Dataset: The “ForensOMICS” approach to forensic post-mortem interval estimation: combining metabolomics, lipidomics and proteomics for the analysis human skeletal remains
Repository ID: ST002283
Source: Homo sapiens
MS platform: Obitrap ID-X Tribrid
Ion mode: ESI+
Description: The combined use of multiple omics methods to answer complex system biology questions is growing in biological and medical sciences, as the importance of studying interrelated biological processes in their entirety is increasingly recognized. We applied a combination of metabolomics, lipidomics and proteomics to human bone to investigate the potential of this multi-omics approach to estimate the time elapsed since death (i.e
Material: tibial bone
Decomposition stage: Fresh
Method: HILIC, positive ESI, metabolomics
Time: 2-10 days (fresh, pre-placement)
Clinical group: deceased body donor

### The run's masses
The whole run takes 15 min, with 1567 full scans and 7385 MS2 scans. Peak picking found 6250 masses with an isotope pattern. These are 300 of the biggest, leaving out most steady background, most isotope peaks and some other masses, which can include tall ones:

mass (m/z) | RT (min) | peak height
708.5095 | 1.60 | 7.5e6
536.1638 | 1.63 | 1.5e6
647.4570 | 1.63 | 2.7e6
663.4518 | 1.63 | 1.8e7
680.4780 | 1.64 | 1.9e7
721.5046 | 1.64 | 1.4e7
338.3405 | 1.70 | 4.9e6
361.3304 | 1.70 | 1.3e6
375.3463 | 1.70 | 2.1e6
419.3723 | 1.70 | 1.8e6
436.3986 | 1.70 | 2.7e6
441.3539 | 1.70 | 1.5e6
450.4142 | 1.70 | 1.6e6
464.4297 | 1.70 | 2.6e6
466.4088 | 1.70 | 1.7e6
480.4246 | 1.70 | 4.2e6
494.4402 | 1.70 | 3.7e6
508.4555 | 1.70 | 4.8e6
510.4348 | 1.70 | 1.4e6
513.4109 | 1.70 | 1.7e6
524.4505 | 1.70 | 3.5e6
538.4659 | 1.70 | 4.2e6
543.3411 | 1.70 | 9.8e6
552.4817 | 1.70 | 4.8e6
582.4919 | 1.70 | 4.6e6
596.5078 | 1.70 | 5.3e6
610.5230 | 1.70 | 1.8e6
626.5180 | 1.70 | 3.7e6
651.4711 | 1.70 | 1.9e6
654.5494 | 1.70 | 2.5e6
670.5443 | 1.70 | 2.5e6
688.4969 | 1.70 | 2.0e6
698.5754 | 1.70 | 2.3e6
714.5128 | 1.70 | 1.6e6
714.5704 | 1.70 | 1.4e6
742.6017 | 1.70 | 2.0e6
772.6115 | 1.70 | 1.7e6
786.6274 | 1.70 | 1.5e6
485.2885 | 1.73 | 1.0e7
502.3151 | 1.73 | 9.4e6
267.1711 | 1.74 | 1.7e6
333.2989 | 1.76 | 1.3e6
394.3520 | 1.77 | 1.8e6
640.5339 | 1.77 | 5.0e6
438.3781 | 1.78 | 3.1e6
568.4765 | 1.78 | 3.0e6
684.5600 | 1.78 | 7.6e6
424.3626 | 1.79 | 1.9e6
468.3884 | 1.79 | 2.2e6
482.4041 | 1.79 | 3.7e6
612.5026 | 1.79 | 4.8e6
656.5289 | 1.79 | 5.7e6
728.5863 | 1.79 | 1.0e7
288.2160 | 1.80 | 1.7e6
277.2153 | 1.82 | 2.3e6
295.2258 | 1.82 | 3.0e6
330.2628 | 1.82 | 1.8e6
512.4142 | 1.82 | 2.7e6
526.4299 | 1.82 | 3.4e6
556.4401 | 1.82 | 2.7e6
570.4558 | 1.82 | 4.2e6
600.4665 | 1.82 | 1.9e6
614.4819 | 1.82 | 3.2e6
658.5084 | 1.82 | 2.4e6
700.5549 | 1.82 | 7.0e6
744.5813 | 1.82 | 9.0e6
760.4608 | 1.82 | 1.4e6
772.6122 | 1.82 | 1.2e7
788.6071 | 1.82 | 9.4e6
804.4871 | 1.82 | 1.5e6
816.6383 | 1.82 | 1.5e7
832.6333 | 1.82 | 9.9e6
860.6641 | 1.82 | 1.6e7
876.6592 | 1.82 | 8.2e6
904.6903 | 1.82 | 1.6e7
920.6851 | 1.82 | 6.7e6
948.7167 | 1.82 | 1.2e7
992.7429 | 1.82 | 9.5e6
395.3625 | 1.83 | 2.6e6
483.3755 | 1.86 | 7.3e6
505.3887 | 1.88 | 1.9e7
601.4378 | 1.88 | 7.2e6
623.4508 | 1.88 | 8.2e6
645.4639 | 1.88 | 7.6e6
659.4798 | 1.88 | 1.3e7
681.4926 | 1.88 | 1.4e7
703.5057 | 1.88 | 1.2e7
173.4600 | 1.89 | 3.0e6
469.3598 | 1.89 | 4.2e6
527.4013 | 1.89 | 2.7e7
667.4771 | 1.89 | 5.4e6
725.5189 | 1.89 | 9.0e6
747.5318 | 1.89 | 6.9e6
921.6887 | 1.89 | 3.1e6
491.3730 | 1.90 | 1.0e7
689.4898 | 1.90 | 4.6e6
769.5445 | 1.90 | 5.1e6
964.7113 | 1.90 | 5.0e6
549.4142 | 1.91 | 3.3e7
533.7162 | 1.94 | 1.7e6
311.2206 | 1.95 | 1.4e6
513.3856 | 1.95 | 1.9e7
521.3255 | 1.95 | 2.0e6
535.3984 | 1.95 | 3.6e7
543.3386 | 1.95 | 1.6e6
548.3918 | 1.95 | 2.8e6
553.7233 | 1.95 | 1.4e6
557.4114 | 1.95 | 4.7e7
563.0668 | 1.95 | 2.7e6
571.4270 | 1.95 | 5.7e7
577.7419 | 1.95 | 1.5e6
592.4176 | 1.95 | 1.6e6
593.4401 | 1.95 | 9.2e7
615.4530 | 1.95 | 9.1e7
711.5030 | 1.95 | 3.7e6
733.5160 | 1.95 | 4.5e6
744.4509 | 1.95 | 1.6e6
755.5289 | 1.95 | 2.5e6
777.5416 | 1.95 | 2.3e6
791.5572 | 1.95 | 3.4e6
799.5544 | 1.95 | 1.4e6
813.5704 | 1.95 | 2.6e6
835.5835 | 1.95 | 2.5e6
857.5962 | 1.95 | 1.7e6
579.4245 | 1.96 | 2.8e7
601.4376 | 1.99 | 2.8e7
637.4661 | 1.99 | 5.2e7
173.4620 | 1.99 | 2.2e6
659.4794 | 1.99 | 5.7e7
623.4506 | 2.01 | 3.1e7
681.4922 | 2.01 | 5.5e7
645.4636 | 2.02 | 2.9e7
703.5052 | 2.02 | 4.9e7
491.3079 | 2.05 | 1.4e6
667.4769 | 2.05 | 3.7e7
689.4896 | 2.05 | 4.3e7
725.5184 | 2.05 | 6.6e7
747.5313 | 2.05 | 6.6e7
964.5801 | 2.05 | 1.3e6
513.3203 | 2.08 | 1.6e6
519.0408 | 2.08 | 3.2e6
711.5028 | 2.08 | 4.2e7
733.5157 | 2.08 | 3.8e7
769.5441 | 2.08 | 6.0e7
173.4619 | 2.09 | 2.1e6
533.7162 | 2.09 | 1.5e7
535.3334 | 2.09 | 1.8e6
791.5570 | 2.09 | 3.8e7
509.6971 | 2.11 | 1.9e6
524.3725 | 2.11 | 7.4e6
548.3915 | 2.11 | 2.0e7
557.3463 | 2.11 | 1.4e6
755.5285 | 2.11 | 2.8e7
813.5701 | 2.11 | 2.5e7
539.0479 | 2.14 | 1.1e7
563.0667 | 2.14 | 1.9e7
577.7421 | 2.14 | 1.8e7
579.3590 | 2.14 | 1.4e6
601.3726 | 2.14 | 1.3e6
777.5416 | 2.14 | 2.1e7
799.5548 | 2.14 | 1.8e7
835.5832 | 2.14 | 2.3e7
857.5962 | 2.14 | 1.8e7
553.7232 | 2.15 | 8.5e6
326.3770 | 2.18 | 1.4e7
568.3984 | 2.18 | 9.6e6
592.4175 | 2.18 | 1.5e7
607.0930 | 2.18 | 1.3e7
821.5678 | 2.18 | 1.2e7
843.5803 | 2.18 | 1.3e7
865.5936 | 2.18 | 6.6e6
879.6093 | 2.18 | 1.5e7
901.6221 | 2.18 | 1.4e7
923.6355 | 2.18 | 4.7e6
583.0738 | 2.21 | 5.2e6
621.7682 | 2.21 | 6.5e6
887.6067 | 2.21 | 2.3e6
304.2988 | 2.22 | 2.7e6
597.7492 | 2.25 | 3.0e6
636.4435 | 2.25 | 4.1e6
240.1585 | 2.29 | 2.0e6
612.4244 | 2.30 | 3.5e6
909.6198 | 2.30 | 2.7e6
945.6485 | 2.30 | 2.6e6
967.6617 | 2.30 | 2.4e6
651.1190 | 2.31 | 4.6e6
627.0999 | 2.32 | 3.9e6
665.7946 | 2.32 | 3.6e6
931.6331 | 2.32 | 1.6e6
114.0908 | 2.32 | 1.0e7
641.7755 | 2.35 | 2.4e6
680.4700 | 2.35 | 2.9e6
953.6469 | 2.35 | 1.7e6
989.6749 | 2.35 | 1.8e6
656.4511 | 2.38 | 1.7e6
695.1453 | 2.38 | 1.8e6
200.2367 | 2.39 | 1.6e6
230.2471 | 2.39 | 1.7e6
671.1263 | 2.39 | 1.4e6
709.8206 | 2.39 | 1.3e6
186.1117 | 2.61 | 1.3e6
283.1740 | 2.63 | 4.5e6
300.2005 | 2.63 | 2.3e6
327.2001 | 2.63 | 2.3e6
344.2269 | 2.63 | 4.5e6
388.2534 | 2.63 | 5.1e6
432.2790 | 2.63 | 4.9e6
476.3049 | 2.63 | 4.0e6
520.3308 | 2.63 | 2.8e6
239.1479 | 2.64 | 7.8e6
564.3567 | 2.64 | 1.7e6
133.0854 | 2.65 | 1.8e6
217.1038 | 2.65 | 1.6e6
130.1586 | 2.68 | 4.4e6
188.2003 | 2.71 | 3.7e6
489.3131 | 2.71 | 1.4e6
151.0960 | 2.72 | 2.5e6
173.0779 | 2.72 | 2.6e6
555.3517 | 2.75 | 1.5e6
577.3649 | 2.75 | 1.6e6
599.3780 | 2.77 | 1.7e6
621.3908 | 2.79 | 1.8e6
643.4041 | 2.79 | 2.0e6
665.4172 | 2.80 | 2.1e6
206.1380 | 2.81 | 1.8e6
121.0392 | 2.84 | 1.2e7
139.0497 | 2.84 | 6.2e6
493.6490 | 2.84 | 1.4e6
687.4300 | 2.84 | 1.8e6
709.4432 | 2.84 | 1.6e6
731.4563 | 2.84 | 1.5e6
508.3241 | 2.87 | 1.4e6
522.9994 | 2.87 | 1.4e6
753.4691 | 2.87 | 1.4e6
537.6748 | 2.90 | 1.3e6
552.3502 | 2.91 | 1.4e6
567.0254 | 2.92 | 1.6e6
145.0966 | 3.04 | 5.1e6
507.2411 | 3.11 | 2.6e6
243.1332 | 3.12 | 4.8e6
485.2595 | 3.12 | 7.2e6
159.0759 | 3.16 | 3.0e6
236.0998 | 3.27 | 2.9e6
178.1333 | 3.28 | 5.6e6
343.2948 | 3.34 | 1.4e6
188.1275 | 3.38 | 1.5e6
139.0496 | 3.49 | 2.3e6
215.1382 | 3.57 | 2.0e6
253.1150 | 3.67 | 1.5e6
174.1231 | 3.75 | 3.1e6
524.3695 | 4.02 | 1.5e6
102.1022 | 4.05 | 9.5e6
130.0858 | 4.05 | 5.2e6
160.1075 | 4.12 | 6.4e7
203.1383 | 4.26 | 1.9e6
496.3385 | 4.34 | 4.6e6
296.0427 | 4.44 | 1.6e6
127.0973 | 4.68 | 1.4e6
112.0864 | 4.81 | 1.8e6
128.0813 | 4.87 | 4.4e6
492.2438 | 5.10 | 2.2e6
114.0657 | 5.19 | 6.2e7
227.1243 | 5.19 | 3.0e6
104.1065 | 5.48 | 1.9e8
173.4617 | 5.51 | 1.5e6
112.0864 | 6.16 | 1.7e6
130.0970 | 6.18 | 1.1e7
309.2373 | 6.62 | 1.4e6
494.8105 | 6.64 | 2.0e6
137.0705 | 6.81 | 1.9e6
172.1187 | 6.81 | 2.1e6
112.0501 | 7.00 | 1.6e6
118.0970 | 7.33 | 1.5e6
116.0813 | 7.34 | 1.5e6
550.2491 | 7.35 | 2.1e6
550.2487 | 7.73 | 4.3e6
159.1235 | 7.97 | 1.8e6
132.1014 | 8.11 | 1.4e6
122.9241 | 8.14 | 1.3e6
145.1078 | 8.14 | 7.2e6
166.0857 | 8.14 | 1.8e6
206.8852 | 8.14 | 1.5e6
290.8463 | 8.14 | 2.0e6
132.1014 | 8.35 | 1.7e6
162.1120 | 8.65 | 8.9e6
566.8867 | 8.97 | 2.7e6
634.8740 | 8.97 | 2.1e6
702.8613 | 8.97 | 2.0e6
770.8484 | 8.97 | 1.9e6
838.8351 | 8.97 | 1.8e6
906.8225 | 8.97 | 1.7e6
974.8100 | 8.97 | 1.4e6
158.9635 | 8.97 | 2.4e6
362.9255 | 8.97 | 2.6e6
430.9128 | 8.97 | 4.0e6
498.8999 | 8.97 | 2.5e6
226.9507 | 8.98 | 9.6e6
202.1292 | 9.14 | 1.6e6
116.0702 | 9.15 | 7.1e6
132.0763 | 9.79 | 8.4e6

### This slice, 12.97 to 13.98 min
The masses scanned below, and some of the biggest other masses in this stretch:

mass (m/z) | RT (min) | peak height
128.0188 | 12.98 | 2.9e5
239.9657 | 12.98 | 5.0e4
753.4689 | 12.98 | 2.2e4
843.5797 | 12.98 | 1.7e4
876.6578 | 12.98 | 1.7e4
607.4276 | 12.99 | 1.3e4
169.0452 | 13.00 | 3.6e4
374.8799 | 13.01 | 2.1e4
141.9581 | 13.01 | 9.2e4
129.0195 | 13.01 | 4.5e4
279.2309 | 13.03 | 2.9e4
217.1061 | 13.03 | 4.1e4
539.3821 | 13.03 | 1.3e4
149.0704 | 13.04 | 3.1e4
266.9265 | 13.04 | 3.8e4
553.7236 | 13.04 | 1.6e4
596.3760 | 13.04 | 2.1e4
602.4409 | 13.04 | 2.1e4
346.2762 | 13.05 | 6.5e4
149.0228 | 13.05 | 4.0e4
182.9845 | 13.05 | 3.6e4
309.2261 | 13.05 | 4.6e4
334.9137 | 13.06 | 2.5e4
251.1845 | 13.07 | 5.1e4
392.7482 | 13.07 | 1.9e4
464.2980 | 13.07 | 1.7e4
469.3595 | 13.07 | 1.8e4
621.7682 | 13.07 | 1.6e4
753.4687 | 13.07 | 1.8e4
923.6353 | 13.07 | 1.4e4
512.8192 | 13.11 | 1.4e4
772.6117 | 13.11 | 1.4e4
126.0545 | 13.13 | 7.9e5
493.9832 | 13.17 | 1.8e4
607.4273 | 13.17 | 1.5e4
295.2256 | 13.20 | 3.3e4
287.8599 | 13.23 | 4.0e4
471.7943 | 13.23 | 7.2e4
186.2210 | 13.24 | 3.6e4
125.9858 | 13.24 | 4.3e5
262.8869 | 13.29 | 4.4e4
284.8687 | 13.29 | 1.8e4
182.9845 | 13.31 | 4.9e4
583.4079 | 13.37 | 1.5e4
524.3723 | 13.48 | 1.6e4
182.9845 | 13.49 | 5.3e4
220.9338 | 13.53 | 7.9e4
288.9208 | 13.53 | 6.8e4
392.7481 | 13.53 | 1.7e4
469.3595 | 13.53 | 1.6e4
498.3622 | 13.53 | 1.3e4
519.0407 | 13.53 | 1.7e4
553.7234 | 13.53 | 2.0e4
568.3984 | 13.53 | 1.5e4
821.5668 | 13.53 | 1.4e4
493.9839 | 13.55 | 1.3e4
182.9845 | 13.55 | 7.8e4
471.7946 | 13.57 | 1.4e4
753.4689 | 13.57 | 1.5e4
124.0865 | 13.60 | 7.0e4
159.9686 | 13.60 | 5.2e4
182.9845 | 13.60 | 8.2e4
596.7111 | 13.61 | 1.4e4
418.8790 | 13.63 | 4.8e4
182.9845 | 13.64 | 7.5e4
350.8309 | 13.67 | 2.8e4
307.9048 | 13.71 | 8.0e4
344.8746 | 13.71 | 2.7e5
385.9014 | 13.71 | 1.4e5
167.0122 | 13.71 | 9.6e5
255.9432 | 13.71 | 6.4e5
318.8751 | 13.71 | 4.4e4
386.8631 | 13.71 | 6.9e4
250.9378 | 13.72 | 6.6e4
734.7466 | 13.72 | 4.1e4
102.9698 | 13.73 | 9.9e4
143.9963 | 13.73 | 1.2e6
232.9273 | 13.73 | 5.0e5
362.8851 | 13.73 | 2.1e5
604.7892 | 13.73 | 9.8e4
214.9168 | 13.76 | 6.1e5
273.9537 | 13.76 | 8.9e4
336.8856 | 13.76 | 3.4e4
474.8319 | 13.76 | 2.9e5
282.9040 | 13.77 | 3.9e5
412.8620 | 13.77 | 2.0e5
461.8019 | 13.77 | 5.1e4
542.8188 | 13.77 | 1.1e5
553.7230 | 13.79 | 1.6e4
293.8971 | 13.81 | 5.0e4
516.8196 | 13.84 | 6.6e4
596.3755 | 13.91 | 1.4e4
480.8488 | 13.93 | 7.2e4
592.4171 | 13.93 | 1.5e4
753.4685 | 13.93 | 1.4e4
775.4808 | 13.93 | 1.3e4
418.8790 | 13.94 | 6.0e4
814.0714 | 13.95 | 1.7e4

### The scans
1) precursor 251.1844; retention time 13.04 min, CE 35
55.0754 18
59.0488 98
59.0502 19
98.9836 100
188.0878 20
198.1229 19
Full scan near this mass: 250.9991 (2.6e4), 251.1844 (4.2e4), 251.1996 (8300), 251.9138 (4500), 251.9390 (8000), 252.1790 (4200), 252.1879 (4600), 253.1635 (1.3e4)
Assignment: Composition C12H27O5+; not identified further. A better scan would help confirm this. Some main peaks are unassigned, so the spectrum may be mixed.

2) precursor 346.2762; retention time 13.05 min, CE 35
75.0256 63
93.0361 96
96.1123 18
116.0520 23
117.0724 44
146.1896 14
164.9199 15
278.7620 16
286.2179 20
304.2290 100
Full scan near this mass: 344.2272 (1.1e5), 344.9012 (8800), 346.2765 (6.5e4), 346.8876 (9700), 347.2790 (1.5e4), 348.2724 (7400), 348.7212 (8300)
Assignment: Losses from the precursor: C3H6 to 304.2290. Formula candidates: C19H40NO2S+ 0.35. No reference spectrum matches.

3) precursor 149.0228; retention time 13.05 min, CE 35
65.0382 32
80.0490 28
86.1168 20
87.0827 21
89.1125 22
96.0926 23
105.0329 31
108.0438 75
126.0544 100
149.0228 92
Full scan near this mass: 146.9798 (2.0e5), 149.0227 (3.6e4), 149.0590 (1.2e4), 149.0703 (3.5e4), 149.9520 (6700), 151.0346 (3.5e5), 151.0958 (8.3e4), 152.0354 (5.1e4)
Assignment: Losses from the precursor: CO2 to 105.0329. Peaks explained: 105.0329 C7H5O+, 65.0382 C5H5+. Best ion formula, uncertain: C8H5O3+. Some main peaks are unassigned, so the spectrum may be mixed. The spectrum may be mixed.

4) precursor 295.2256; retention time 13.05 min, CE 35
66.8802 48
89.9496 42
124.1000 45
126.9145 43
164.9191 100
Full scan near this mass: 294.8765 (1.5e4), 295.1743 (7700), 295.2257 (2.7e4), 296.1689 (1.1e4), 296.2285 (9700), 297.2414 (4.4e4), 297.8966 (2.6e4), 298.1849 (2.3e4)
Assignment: Composition C18H31O3+; not identified further. A better scan would help confirm this. Some main peaks are unassigned, so the spectrum may be mixed.

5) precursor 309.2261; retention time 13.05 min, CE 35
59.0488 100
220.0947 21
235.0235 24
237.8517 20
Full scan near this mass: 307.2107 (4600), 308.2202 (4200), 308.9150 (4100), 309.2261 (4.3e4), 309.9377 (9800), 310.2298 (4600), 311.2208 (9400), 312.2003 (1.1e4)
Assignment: Tentatively PPG (5), CC(O)COC(C)COC(C)COC(C)COC(C)CO (C15H32O6, [M+H]+). (p = 0.59).
Possible structures for C15H32O6 [M+H]+ (probability): PPG (5), CC(O)COC(C)COC(C)COC(C)COC(C)CO: 59%; not listed: 41%

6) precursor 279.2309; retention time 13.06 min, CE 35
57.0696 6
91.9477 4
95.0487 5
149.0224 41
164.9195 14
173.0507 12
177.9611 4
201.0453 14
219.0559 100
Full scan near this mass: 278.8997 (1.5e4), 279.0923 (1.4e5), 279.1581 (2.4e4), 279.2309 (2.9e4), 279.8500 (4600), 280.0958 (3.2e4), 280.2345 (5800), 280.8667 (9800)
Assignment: Composition C18H31O2+; not identified further. Another ion of the same compound would help confirm this. The spectrum may be mixed.

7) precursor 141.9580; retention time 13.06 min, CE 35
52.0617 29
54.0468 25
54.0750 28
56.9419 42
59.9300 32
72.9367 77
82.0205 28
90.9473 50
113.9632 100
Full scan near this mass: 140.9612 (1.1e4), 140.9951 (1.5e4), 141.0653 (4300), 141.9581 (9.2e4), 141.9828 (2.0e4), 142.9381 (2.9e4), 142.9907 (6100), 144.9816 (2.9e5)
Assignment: Likely inorganic or metal-containing ion. (p = 0.65)

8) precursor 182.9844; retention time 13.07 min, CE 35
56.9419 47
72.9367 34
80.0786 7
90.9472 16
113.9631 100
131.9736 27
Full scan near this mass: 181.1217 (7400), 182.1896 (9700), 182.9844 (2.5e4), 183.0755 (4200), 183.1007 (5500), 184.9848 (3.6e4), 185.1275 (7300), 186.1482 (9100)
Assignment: Likely inorganic or metal-containing ion. (p = 0.80)

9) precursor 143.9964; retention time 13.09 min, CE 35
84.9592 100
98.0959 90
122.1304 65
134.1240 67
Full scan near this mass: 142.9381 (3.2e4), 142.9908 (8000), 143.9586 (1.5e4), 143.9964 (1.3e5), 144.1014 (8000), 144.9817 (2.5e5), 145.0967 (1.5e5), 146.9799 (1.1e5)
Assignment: Likely inorganic or metal-containing ion. A better scan would help confirm this. (p = 0.78)

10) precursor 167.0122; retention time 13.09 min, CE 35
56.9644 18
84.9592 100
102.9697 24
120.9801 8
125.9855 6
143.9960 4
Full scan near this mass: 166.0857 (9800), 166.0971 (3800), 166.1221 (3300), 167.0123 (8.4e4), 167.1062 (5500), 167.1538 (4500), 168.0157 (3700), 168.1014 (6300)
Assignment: Likely inorganic or metal-containing ion. (p = 0.80)

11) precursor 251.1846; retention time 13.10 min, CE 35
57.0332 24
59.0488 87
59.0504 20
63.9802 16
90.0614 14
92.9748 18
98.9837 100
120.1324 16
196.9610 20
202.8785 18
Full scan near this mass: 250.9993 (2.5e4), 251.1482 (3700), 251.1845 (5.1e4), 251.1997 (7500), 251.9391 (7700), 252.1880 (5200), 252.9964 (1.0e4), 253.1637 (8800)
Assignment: Best ion formula, uncertain: C12H27O5+. Some main peaks are unassigned, so the spectrum may be mixed.

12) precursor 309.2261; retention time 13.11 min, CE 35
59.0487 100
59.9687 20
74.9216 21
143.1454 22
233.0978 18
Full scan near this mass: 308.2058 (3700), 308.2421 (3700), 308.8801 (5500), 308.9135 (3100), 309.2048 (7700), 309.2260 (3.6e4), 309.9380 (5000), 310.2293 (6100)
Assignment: Tentatively PPG (5), CC(O)COC(C)COC(C)COC(C)COC(C)CO (C15H32O6, [M+H]+). (p = 0.51).
Possible structures for C15H32O6 [M+H]+ (probability): PPG (5), CC(O)COC(C)COC(C)COC(C)COC(C)CO: 51%; not listed: 49%

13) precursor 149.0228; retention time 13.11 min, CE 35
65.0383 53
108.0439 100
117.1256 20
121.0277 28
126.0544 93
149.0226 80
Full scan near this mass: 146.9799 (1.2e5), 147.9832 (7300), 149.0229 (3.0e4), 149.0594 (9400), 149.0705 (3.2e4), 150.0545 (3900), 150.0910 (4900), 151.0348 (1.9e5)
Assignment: Fragments: 121.0277 C7H5O2+, 65.0383 C5H5+. Composition C8H5O3+; not identified further. Some main peaks are unassigned, so the spectrum may be mixed. The spectrum may be mixed.

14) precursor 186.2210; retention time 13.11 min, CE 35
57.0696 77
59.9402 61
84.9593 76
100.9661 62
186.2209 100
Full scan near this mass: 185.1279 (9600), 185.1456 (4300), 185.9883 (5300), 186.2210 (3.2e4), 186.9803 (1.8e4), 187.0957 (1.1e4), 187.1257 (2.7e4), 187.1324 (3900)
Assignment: Composition C12H28N+; not identified further. Some main peaks are unassigned, so the spectrum may be mixed.

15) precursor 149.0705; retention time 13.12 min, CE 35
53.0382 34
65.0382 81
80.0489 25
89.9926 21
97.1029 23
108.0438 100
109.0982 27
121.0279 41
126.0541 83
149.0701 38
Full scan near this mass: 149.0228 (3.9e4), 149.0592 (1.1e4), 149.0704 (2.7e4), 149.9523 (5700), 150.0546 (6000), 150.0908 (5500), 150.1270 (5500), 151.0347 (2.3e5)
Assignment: Peaks explained: 108.0438 C6H6NO+, 65.0382 C5H5+, 53.0382 C4H5+. Composition C8H9N2O+; not identified further. (p = 0.99)

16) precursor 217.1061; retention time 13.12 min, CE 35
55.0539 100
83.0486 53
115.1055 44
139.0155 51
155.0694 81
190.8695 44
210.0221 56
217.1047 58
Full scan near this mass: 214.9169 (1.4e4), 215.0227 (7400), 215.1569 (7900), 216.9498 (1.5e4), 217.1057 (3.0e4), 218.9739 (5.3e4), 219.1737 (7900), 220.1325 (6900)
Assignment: Losses from the precursor: C6H10O5 to 55.0539. Assigned product ions: 155.0694 C8H11O3+, 83.0486 C5H7O+, 55.0539 C4H7+. Ion C10H17O5+, likely [M+H]+ of C10H16O5; structure open. (p = 0.71)

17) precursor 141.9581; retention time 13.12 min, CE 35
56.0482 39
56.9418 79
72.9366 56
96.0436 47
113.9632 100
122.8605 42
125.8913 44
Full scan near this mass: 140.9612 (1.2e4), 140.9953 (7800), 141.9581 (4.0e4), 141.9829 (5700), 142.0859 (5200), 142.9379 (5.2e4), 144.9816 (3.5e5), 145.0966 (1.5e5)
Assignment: Likely inorganic or metal-containing ion. (p = 0.65)

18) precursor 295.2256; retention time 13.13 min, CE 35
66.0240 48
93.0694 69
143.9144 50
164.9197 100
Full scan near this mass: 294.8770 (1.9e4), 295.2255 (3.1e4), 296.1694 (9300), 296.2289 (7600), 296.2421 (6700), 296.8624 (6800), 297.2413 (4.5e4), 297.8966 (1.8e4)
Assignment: Composition C18H31O3+; not identified further. A better scan would help confirm this. Some main peaks are unassigned, so the spectrum may be mixed.

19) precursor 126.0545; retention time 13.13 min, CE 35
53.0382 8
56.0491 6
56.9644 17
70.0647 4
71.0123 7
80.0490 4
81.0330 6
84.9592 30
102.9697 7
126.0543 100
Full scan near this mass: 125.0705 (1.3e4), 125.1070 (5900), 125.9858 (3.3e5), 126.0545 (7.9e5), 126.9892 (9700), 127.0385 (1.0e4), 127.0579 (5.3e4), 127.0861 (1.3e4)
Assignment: Losses from the precursor: CH3NO to 81.0330, CH2O2 to 80.0490. Ion C6H8NO2+, likely [M+H]+ of C6H7NO2; structure open.

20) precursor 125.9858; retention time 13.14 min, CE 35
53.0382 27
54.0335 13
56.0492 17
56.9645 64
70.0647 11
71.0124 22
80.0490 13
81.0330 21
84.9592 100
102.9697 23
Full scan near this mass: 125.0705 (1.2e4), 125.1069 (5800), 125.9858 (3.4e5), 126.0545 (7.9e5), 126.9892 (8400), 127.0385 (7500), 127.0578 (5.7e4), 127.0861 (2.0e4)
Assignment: Reads as calcium adduct ion (CaC3H4NO2+). (p = 0.60) The spectrum may be mixed.

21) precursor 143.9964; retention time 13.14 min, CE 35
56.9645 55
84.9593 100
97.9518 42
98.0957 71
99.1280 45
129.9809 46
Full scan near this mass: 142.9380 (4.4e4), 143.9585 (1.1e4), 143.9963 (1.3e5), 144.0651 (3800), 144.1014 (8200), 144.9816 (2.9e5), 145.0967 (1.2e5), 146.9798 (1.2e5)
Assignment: Likely inorganic or metal-containing ion. (p = 0.65)

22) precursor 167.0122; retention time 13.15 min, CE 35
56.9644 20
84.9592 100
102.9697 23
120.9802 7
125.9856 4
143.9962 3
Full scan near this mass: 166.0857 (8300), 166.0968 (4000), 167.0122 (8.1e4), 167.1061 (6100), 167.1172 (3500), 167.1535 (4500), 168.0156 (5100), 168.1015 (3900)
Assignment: Likely inorganic or metal-containing ion. (p = 0.80)

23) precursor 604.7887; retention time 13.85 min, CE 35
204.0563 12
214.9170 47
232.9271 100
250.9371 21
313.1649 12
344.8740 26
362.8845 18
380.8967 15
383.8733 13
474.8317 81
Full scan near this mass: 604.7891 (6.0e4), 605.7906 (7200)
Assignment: Likely inorganic or metal-containing ion. (p = 0.80)

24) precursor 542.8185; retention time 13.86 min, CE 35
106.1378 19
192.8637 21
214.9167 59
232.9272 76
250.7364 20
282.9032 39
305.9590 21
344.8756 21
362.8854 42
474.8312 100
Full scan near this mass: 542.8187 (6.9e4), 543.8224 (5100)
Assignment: Likely inorganic or metal-containing ion. (p = 0.80)

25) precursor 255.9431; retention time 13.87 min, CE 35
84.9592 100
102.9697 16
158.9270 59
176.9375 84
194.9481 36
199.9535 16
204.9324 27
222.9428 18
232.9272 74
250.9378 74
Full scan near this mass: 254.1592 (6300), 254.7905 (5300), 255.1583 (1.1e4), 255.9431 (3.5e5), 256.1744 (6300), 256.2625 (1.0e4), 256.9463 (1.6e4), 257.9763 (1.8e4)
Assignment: Likely inorganic or metal-containing ion. (p = 0.80)

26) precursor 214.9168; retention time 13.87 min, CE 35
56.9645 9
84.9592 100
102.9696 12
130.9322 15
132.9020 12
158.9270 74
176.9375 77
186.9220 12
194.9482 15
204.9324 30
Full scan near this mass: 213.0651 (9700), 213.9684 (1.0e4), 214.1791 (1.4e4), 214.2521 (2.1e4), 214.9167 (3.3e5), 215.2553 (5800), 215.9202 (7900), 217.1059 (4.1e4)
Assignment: Likely inorganic or metal-containing ion. (p = 0.80)

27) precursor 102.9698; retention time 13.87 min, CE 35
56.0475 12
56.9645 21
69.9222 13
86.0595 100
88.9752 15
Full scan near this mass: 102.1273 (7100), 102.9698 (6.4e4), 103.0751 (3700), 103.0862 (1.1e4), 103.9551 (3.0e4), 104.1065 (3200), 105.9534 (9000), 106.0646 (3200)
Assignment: Losses from the precursor: CH2O2 to 56.9645. Formula: undetermined. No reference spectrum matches.

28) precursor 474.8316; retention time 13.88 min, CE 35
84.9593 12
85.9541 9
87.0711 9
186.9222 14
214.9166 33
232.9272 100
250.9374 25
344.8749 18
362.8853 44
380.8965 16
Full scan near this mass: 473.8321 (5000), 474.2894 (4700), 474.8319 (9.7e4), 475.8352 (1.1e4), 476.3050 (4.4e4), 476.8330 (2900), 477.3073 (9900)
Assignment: Likely inorganic or metal-containing ion. (p = 0.80)

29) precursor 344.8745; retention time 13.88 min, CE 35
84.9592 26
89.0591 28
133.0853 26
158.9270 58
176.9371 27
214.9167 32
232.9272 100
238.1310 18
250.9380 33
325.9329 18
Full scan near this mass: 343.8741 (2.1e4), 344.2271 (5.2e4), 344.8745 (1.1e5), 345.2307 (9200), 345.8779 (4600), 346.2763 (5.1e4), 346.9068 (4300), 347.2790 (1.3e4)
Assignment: Likely inorganic or metal-containing ion. (p = 0.80)

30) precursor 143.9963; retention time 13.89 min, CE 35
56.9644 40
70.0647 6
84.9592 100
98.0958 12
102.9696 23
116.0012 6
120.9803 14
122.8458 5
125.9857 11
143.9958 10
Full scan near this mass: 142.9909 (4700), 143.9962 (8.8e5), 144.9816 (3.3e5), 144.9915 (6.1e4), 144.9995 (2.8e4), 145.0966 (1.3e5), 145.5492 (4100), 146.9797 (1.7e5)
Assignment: Likely inorganic or metal-containing ion. (p = 0.80)

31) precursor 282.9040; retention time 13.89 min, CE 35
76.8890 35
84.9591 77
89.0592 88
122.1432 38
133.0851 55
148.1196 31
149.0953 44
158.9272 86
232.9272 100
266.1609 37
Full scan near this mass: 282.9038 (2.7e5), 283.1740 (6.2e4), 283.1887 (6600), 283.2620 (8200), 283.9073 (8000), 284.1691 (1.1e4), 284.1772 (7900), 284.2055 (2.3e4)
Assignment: Likely inorganic or metal-containing ion. (p = 0.80)

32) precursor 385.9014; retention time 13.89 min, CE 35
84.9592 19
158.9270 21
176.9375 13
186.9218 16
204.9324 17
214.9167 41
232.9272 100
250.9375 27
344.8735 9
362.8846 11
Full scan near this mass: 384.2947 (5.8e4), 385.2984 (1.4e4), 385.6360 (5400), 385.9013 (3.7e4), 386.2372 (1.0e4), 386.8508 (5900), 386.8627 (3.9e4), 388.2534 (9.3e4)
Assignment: Likely inorganic or metal-containing ion. (p = 0.80)

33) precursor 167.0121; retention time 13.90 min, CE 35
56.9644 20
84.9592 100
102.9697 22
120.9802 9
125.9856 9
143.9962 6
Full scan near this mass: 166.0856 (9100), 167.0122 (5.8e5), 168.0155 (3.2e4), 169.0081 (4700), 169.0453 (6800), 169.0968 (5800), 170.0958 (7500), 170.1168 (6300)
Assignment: Reads as calcium adduct ion (CaC5H7N2O2+). (p = 0.89)

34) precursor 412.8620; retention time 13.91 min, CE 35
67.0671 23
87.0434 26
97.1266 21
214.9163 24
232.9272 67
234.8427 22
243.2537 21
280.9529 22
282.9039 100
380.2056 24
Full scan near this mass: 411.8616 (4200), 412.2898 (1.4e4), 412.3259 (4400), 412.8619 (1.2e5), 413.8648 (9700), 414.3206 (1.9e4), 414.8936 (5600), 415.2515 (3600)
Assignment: Likely inorganic or metal-containing ion. A better scan would help confirm this. (p = 0.78)

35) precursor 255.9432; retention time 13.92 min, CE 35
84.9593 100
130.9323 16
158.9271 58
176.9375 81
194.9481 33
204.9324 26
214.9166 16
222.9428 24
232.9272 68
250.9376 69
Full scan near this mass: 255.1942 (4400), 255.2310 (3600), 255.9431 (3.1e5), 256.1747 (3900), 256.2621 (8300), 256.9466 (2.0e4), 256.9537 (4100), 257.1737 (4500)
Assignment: Likely inorganic or metal-containing ion. (p = 0.80)

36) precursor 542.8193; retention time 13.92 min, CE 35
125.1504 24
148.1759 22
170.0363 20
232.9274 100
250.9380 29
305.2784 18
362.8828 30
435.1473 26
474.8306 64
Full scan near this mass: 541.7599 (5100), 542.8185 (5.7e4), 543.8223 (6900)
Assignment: Likely inorganic or metal-containing ion. A better scan would help confirm this. (p = 0.78)

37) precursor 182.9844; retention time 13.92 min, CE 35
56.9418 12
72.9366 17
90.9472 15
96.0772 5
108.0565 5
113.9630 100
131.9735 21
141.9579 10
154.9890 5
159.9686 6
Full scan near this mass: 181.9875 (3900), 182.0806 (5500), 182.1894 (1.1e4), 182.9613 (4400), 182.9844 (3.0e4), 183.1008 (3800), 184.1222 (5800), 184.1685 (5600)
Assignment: Likely inorganic or metal-containing ion. (p = 0.80)

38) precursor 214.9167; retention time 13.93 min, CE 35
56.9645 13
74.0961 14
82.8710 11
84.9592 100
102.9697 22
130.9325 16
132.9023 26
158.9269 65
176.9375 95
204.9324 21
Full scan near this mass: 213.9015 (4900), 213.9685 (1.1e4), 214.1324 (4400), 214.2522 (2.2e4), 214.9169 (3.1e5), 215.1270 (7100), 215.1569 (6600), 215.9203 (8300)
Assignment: Likely inorganic or metal-containing ion. (p = 0.80)

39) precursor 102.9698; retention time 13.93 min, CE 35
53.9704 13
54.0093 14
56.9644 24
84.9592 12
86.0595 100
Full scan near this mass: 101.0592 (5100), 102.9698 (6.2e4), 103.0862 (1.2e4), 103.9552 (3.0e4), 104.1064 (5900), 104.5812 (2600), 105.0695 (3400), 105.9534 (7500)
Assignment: Losses from the precursor: H2O to 84.9592, CH2O2 to 56.9644. Formula: undetermined. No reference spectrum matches.

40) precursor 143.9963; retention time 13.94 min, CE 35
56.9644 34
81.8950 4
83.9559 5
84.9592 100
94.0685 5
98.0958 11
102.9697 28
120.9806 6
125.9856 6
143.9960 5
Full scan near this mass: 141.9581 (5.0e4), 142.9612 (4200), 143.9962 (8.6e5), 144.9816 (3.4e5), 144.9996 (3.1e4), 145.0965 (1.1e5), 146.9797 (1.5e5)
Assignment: Likely inorganic or metal-containing ion. (p = 0.80)

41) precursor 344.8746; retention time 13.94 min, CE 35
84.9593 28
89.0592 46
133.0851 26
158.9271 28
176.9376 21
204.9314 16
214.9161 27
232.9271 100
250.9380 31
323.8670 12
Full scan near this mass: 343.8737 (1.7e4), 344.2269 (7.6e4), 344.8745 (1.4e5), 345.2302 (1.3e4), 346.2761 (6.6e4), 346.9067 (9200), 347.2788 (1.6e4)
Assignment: Likely inorganic or metal-containing ion. (p = 0.80)

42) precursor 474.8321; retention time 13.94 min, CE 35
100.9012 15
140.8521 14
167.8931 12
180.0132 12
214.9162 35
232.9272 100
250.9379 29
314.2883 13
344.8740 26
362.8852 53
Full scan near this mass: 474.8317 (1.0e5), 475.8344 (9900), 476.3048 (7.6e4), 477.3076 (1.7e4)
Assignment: Likely inorganic or metal-containing ion. (p = 0.80)

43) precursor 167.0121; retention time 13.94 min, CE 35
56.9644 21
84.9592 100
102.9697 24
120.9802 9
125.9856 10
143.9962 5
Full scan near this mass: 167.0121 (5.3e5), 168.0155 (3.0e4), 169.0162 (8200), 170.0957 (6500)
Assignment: Reads as calcium adduct ion (CaC5H7N2O2+). (p = 0.89)

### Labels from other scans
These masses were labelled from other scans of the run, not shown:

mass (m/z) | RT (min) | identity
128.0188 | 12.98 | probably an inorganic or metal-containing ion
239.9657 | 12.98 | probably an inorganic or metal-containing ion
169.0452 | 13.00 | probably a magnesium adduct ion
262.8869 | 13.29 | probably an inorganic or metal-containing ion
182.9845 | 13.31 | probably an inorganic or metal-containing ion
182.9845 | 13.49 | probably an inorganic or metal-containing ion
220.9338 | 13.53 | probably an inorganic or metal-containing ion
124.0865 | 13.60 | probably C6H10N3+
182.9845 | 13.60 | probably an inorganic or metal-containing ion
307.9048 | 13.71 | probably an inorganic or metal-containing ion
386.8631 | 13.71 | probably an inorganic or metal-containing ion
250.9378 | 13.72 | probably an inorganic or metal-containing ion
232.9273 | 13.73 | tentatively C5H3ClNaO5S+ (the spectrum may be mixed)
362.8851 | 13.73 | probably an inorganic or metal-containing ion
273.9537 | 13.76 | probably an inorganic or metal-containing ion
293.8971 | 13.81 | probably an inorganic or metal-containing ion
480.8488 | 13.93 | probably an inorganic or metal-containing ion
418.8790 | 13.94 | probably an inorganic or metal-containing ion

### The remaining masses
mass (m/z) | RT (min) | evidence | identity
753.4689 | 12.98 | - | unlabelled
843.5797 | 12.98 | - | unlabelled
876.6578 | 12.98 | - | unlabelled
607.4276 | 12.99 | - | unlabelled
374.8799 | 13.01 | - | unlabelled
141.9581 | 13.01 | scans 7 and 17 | probably an inorganic or metal-containing ion
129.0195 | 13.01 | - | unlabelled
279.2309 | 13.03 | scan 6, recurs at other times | probably C18H31O2+ (the spectrum may be mixed) (perhaps background, or a peak's tail)
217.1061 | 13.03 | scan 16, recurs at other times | probably C10H16O5 [M+H]+ (perhaps background, or a peak's tail)
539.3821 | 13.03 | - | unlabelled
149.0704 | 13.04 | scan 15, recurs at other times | C8H9N2O+ (perhaps background, or a peak's tail)
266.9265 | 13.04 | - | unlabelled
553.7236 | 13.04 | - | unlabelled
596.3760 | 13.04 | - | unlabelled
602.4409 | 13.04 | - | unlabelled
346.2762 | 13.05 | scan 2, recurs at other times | unlabelled (perhaps background, or a peak's tail)
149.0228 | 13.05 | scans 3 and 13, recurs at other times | tentatively C8H5O3+ (the spectrum may be mixed) (perhaps background, or a peak's tail)
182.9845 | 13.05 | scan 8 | probably an inorganic or metal-containing ion
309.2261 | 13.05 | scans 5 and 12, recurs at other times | tentatively PPG (5), C15H32O6 [M+H]+, usually a lab contaminant (perhaps background, or a peak's tail)
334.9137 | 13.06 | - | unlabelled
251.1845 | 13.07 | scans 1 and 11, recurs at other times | probably C12H27O5+ (the spectrum may be mixed) (perhaps background, or a peak's tail)
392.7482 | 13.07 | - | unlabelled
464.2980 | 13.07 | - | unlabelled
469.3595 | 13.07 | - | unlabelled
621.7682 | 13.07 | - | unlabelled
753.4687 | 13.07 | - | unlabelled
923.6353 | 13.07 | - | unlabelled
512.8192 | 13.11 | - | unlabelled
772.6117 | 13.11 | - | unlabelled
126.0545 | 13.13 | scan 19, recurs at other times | probably C6H7NO2 [M+H]+ (perhaps background, or a peak's tail)
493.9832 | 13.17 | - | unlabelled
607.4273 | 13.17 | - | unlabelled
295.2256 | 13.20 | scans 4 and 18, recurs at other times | probably C18H31O3+ (the spectrum may be mixed) (perhaps background, or a peak's tail)
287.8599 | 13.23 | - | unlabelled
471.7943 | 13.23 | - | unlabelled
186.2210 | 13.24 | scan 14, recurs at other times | probably C12H28N+ (the spectrum may be mixed) (perhaps background, or a peak's tail)
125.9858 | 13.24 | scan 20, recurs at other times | probably a calcium adduct ion (perhaps background, or a peak's tail)
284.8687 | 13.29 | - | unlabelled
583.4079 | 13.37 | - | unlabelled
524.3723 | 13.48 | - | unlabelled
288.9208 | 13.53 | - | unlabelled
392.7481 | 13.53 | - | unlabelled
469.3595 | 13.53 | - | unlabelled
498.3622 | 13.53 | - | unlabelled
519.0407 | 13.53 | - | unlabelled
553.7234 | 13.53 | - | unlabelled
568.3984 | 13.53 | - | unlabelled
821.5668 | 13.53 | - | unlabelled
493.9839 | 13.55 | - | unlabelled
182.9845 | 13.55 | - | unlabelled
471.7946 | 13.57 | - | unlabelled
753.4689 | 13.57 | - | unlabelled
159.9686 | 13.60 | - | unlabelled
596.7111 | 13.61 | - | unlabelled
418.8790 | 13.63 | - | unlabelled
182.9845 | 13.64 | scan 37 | probably an inorganic or metal-containing ion
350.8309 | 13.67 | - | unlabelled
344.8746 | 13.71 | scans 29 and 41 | probably an inorganic or metal-containing ion
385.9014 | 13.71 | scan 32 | probably an inorganic or metal-containing ion
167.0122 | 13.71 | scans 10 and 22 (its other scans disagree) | probably an inorganic or metal-containing ion
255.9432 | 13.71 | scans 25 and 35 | probably an inorganic or metal-containing ion
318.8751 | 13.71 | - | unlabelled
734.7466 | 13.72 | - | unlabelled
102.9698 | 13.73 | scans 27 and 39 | unlabelled
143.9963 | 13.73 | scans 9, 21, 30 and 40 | probably an inorganic or metal-containing ion
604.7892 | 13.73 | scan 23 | probably an inorganic or metal-containing ion
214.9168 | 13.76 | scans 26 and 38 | probably an inorganic or metal-containing ion
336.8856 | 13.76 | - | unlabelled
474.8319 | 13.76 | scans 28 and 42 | probably an inorganic or metal-containing ion
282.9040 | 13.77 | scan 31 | probably an inorganic or metal-containing ion
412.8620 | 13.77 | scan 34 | probably an inorganic or metal-containing ion
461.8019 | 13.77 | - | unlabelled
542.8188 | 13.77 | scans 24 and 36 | probably an inorganic or metal-containing ion
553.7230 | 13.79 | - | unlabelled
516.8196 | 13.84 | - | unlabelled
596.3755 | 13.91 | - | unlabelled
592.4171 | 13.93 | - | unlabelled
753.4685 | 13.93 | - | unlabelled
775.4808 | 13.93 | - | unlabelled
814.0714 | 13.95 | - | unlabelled